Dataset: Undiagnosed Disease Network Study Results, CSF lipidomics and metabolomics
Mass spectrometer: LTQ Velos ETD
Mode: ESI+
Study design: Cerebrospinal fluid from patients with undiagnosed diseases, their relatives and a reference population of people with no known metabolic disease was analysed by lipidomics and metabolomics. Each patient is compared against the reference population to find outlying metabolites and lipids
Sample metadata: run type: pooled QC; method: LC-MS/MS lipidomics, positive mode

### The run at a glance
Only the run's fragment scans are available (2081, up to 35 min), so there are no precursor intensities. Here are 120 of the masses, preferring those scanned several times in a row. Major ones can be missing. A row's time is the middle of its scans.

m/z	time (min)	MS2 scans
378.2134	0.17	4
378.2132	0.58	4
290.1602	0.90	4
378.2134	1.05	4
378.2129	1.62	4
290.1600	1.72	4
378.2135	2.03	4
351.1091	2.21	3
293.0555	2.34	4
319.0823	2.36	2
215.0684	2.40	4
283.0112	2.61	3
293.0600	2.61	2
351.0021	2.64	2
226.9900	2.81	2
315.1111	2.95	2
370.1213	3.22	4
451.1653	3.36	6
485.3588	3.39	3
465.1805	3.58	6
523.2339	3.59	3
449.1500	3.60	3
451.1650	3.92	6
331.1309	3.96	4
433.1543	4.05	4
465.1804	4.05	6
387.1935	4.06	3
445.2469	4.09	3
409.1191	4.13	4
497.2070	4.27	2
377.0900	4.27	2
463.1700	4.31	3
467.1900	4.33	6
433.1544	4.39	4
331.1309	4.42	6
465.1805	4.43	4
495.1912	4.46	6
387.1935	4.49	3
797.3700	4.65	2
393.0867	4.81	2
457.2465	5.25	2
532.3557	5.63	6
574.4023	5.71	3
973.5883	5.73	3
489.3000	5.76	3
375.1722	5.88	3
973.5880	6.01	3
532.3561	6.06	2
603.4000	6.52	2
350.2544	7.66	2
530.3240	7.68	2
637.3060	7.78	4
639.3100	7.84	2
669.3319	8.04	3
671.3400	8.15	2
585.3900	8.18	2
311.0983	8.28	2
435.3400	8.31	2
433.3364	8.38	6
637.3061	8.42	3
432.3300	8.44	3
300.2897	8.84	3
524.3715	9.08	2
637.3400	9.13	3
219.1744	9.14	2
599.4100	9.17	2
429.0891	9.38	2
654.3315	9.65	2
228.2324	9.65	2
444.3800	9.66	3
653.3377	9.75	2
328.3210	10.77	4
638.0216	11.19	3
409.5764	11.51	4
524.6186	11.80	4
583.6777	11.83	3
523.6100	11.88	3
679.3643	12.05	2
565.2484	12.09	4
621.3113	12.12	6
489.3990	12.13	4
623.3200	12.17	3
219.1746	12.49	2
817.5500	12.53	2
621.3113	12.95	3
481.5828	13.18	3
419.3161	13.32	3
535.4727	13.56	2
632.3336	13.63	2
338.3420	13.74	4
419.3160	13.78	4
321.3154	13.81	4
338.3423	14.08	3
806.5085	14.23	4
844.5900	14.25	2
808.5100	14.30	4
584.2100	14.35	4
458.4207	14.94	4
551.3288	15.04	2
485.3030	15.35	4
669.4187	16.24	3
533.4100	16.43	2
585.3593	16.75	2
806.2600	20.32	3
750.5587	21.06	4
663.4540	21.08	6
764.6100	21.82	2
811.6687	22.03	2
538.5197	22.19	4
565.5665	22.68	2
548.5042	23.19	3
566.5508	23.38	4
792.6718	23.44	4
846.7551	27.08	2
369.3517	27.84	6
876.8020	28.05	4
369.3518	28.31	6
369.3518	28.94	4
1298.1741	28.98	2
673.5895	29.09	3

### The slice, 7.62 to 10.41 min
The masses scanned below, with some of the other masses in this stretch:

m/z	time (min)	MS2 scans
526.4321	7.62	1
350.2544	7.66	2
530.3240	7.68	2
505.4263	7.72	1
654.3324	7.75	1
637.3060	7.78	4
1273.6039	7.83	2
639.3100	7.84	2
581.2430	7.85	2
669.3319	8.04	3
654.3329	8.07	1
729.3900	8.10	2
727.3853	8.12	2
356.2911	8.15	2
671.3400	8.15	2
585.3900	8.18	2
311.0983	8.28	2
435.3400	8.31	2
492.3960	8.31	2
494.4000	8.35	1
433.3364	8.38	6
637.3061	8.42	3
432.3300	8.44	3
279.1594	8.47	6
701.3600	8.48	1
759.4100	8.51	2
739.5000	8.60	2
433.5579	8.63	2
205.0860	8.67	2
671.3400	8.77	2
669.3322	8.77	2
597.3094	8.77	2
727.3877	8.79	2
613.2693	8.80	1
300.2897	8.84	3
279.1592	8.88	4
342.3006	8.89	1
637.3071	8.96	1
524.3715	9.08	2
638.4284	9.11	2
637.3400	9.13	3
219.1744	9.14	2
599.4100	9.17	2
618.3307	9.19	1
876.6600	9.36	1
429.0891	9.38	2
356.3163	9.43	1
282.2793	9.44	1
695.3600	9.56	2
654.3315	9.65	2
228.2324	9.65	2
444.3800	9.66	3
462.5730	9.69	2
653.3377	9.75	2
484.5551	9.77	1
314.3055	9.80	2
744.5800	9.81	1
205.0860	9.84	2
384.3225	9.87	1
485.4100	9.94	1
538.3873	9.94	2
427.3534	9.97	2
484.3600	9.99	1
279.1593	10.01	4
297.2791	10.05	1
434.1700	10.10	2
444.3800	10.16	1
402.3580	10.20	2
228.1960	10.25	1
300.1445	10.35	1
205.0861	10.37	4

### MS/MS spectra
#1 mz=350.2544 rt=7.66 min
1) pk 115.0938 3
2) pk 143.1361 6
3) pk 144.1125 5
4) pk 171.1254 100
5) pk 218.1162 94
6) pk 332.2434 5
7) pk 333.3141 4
No confident formula. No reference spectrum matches.

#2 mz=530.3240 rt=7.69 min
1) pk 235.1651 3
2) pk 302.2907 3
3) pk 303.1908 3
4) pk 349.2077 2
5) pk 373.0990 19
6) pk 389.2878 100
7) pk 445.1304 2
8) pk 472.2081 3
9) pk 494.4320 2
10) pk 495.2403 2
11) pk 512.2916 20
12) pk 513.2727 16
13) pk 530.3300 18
The ion is C27H49NO7P+. This scan alone may not settle the call.

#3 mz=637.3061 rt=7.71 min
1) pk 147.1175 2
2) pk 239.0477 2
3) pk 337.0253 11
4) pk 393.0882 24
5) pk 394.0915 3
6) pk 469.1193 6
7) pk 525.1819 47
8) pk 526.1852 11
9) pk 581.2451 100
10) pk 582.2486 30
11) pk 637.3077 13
Tentative composition C33H51O8P2+.
Candidates for C33H50O8P2 [M+H]+, with the chance of each:
- CC(C)(C)c1ccc(OP2(=O)OCC3(CO2)COP(=O)(Oc2ccc(C(C)(C)C)cc2C(C)(C)C)OC3)c(C(C)(C)C)c1: 0.47
- none of these: 0.53
Peak assignments:
- 337.0253 C11H15O8P2+
- 393.0882 C15H23O8P2+
- 469.1193 C21H27O8P2+
- 525.1819 C25H35O8P2+
- 581.2451 C29H43O8P2+
- 637.3077 precursor

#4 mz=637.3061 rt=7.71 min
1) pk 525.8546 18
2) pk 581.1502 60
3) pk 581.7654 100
Tentative composition C33H51O8P2+. Another ion of the same compound would help confirm this. Much of the strong signal is not assigned to this ion.

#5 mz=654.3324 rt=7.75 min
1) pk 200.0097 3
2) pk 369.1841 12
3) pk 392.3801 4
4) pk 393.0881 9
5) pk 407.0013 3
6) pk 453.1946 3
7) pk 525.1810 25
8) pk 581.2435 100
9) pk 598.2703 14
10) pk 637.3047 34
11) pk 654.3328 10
Tentative composition C33H54NO8P2+.
Candidates for C33H50O8P2 [M+NH4]+, with the chance of each:
- CC(C)(C)c1ccc(OP2(=O)OCC3(CO2)COP(=O)(Oc2ccc(C(C)(C)C)cc2C(C)(C)C)OC3)c(C(C)(C)C)c1: 0.33
- none of these: 0.67
Peak assignments:
- 369.1841 C19H30O5P+
- 393.0881 C15H23O8P2+
- 525.1810 C25H35O8P2+
- 581.2435 C29H43O8P2+
- 598.2703 C29H46NO8P2+
- 637.3047 C33H51O8P2+
- 654.3328 precursor

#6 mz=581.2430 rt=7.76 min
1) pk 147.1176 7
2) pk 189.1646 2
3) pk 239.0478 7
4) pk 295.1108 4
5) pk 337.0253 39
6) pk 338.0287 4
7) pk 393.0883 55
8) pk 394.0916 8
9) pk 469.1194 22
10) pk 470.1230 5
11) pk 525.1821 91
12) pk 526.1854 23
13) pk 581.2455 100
Neutral losses: C4H8 to 525.1821. Small ions: 147.1176 C11H15+. No confident formula. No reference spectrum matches.

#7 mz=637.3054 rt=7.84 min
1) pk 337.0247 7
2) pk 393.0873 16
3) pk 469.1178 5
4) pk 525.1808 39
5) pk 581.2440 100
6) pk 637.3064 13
Tentative composition C33H51O8P2+. Another ion of the same compound would help confirm this.
Peak assignments:
- 337.0247 C11H15O8P2+
- 393.0873 C15H23O8P2+
- 469.1178 C21H27O8P2+
- 525.1808 C25H35O8P2+
- 581.2440 C29H43O8P2+
- 637.3064 precursor

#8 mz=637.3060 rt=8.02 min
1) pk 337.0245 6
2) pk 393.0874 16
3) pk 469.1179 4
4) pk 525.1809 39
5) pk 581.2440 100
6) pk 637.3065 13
Tentative composition C33H51O8P2+. Another ion of the same compound would help confirm this.
Peak assignments:
- 337.0245 C11H15O8P2+
- 393.0874 C15H23O8P2+
- 469.1179 C21H27O8P2+
- 525.1809 C25H35O8P2+
- 581.2440 C29H43O8P2+
- 637.3065 precursor

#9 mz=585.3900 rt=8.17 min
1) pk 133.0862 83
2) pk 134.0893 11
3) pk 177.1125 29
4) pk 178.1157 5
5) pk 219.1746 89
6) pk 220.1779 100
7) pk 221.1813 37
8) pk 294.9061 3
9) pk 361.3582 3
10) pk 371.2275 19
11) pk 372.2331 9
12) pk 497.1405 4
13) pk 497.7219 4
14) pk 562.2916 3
Small ions: 133.0862 C6H13O3+. Tentative formulas, best first: C34H53N2O6+, score 0.25. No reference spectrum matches.

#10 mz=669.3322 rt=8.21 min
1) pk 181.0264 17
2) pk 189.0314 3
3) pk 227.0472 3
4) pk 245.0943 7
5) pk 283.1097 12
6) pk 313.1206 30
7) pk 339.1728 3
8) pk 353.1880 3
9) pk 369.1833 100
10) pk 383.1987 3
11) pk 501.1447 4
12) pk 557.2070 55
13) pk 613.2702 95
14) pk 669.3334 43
Neutral losses: C4H8 to 613.2702. Tentative formulas, best first: C34H55O9P2+, score 0.29. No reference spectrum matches.

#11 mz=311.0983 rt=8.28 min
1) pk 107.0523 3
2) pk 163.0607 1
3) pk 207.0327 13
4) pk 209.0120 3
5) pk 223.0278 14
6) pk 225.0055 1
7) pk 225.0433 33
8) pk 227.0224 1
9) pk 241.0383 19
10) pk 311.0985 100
Reads as siloxane background ion.

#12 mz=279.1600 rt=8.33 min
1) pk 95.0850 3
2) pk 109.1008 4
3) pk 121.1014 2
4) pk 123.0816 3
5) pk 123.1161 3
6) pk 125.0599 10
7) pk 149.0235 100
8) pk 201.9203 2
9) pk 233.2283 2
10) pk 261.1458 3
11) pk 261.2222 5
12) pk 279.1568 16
[M+H]+ of C16H22O4; a weak lead is Dibutyl phthalate, CCCCOC(=O)c1ccccc1C(=O)OCCCC or something close to it. Likely class: Benzene and substituted derivatives.
Peak assignments:
- 109.1008 C8H13+
- 125.0599 C7H9O2+
- 149.0235 C8H5O3+
- 279.1568 precursor

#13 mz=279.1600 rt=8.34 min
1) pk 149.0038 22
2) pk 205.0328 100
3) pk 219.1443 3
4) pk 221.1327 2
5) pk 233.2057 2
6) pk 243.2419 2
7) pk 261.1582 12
Tentative composition C16H23O4+. This scan alone may not settle the call. Much of the strong signal is not assigned to this ion.

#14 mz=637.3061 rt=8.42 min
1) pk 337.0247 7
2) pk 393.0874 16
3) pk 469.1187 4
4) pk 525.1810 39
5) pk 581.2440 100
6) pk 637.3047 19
Neutral losses: C4H8 to 581.2440. Tentative formulas, best first: C27H50NaO15+, score 0.29. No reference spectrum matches.

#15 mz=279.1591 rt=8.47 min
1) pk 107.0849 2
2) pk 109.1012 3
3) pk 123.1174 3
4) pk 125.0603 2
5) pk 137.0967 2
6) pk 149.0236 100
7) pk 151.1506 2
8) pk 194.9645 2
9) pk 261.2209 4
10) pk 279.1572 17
[M+H]+ of C16H22O4; a weak lead is Dibutyl phthalate, CCCCOC(=O)c1ccccc1C(=O)OCCCC or something close to it. Likely class: Benzene and substituted derivatives.
Peak assignments:
- 149.0236 C8H5O3+
- 279.1572 precursor

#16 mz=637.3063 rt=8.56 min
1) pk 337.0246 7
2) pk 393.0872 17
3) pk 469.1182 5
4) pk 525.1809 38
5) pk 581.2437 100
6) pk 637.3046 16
Neutral losses: C4H8 to 581.2437. Tentative formulas, best first: C29H49O15+, score 0.71. The first would be C29H48O15 as [M+H]+. Under C29H49O15+: assigned ions: 581.2437 C25H41O15+, 525.1809 C21H33O15+, 469.1182 C17H25O15+, 393.0872 C11H21O15+. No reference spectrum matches.

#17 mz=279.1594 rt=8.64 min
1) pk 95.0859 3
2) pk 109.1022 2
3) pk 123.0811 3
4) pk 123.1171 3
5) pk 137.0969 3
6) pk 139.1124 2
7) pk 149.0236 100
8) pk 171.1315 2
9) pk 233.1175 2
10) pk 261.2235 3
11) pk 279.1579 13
[M+H]+ of C16H22O4; a weak lead is Dibutyl phthalate, CCCCOC(=O)c1ccccc1C(=O)OCCCC or something close to it.
Peak assignments:
- 149.0236 C8H5O3+
- 279.1579 precursor

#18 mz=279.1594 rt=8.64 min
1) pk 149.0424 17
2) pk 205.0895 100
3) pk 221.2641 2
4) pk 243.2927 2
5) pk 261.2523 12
The ion is C16H23O4+. This scan alone may not settle the call. Much of the strong signal is not assigned to this ion.

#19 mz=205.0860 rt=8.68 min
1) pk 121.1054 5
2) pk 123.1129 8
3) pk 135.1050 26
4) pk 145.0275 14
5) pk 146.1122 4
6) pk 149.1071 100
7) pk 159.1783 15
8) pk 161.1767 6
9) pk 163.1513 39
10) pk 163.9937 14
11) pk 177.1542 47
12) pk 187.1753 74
Tentative composition C12H13O3+. This scan alone may not settle the call. Much of the strong signal is not assigned to this ion.

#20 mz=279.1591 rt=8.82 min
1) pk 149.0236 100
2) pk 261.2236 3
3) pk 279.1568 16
C16H23O4+; most likely C16H22O4 as [M+H]+. No structure assigned. This scan alone may not settle the call.
Candidates for C16H22O4 [M+H]+, with the chance of each:
- Dibutyl phthalate, CCCCOC(=O)c1ccccc1C(=O)OCCCC: 0.32
- Octyl hydrogen phthalate, CCCCCCCCOC(=O)c1ccccc1C(=O)O: 0.06
- Diisobutyl phthalate, CC(C)COC(=O)c1ccccc1C(=O)OCC(C)C: 0.04
- none of these: 0.58
Peak assignments:
- 149.0236 C8H5O3+
- 279.1568 precursor

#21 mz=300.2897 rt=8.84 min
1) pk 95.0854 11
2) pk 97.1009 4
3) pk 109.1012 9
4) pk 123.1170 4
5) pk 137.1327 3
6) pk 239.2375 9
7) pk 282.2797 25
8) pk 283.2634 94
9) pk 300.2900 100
Likely Palmitoylethanolamide, CCCCCCCCCCCCCCCC(=O)NCCO or a close isomer (C18H37NO2, [M+H]+). Likely class: Organonitrogen compounds.
Peak assignments:
- 95.0854 C7H11+
- 109.1012 C8H13+
- 123.1170 C9H15+
- 239.2375 C16H31O+
- 282.2797 C18H36NO+
- 283.2634 C18H35O2+
- 300.2900 precursor

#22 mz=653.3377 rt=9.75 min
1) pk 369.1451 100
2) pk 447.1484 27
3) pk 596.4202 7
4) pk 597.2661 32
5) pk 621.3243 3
C36H42FN8O3+ fits the precursor's mass; [M+H]+ of C36H41FN8O3. Structure not assigned.
Peak assignments:
- 369.1451 C21H17N6O+
- 447.1484 C27H18FN5O+•

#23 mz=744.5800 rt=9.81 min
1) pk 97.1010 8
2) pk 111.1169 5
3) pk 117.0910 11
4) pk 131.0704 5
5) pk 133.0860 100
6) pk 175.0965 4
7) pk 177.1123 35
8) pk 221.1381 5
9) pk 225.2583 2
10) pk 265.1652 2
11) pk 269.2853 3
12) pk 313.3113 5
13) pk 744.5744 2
[M+NH4]+ of C38H78O12; a weak lead is CCCCCCCCCCCCCCCCOCCOCCOCCOCCOCCOCCOCCOCCOCCOCCOCCO or something close to it. Likely class: Organooxygen compounds.
Peak assignments:
- 97.1010 C7H13+
- 111.1169 C8H15+
- 117.0910 C6H13O2+
- 131.0704 C6H11O3+
- 133.0860 C6H13O3+
- 175.0965 C8H15O4+
- 177.1123 C8H17O4+
- 221.1381 C10H21O5+
- 313.3113 C20H41O2+

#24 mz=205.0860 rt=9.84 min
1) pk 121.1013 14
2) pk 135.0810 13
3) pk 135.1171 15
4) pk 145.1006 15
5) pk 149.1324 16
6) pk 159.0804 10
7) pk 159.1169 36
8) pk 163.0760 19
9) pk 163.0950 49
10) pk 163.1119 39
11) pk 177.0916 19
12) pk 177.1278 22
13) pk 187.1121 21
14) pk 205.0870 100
Tentative composition C12H13O3+. This scan alone may not settle the call.

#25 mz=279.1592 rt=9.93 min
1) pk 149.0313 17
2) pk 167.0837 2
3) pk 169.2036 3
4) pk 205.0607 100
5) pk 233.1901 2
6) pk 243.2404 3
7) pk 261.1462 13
The ion is C16H23O4+. This scan alone may not settle the call. Much of the strong signal is not assigned to this ion.

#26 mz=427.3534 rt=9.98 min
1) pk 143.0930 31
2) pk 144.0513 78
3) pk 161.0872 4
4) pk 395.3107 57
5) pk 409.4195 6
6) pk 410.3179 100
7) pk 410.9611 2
The ion is C24H47N2O4+. This scan alone may not settle the call. Much of the strong signal is not assigned to this ion.

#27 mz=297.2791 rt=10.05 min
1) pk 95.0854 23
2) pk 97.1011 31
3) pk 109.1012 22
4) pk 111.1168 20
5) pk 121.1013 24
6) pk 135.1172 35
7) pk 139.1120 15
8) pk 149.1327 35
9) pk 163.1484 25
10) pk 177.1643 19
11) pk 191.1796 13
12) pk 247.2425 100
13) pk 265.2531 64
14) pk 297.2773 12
C19H37O2+; most likely C19H36O2 as [M+H]+. No structure assigned. Likely class: Fatty Acyls.
Peak assignments:
- 95.0854 C7H11+
- 97.1011 C7H13+
- 109.1012 C8H13+
- 111.1168 C8H15+
- 121.1013 C9H13+
- 135.1172 C10H15+
- 139.1120 C9H15O+
- 149.1327 C11H17+
- 163.1484 C12H19+
- 247.2425 C18H31+
- 265.2531 C18H33O+
- 297.2773 precursor

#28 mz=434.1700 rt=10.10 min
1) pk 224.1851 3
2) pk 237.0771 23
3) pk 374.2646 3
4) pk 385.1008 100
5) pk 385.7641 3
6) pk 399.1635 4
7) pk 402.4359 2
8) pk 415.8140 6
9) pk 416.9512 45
Tentative composition C22H26F2N3O2S+. This scan alone may not settle the call. Much of the strong signal is not assigned to this ion.

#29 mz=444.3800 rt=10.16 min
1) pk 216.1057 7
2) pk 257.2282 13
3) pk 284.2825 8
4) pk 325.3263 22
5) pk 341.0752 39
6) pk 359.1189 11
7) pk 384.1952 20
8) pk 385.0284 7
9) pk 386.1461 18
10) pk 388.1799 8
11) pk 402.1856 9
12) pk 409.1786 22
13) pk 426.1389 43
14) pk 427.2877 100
Reads as siloxane background ion. This scan alone may not settle the call.

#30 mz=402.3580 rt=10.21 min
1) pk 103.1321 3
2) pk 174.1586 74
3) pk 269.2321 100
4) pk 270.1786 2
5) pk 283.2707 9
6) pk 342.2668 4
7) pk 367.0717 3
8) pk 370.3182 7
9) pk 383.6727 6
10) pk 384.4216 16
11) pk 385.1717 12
The ion is C23H48NO4+. This scan alone may not settle the call.

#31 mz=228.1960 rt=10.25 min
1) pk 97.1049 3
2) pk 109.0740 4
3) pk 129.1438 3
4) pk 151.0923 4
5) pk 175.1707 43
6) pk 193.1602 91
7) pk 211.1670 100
The ion is C13H26NO2+. This scan alone may not settle the call.

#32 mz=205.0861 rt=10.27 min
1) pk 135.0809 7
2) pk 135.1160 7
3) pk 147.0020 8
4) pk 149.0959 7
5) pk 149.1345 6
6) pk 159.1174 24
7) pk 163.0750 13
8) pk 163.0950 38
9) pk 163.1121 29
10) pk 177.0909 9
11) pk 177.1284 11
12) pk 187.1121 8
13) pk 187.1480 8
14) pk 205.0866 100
Tentative composition C12H13O3+. This scan alone may not settle the call.

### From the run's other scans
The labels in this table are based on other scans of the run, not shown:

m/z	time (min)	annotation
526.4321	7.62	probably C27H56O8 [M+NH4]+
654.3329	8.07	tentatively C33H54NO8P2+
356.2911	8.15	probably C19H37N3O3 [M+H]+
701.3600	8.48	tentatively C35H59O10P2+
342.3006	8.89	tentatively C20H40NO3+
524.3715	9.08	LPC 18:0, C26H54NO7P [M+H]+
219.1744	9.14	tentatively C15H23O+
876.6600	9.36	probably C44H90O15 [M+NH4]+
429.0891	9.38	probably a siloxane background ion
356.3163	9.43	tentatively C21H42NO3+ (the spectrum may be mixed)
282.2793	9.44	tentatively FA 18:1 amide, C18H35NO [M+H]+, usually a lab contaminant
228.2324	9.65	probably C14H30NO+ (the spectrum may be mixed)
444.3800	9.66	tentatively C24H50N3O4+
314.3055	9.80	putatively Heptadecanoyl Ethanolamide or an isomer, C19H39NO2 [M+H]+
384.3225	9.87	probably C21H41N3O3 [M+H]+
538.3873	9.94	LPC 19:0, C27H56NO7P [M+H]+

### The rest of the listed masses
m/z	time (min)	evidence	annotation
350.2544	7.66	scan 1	no label
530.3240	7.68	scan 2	probably C27H49NO7P+
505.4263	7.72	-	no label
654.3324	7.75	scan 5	tentatively C33H54NO8P2+
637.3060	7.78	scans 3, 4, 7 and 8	tentatively C33H51O8P2+
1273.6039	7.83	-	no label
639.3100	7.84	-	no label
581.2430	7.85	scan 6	no label
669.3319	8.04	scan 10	no label
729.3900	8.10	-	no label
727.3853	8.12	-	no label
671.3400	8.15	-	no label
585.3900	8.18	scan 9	no label
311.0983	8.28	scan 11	probably a siloxane background ion
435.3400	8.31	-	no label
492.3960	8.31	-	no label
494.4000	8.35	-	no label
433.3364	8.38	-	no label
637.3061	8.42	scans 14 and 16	no label
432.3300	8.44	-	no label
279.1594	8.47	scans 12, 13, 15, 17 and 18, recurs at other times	tentatively Dibutyl phthalate or an isomer, C16H22O4 [M+H]+, usually a lab contaminant (perhaps background, or a peak's tail)
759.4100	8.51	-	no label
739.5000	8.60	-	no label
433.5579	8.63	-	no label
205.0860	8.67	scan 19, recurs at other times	tentatively C12H13O3+ (the spectrum may be mixed) (perhaps background, or a peak's tail)
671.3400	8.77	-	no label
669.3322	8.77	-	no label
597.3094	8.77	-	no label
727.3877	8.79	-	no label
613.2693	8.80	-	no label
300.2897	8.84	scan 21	likely Palmitoylethanolamide or an isomer, C18H37NO2 [M+H]+
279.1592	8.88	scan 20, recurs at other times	probably C16H22O4 [M+H]+ (perhaps background, or a peak's tail)
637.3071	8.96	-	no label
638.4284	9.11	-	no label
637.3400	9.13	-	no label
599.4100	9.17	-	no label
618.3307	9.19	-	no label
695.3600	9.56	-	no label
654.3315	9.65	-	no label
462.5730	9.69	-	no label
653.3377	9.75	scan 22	probably C36H41FN8O3 [M+H]+
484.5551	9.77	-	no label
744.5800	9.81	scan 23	tentatively CCCCCCCCCCCCCCCCOCCOCCOCCOCCOCCOCCOCCOCCOCCOCCOCCO or an isomer, C38H78O12 [M+NH4]+, usually a lab contaminant
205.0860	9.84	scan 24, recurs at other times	tentatively C12H13O3+ (perhaps background, or a peak's tail)
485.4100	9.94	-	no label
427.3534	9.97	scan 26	probably C24H47N2O4+ (the spectrum may be mixed)
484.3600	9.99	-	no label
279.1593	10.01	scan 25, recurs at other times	probably C16H23O4+ (the spectrum may be mixed) (perhaps background, or a peak's tail)
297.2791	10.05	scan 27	probably C19H36O2 [M+H]+
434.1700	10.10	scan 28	tentatively C22H26F2N3O2S+ (the spectrum may be mixed)
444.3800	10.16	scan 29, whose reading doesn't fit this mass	no label
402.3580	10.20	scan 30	probably C23H48NO4+
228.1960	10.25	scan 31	probably C13H26NO2+
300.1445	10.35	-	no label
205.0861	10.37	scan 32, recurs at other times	tentatively C12H13O3+ (perhaps background, or a peak's tail)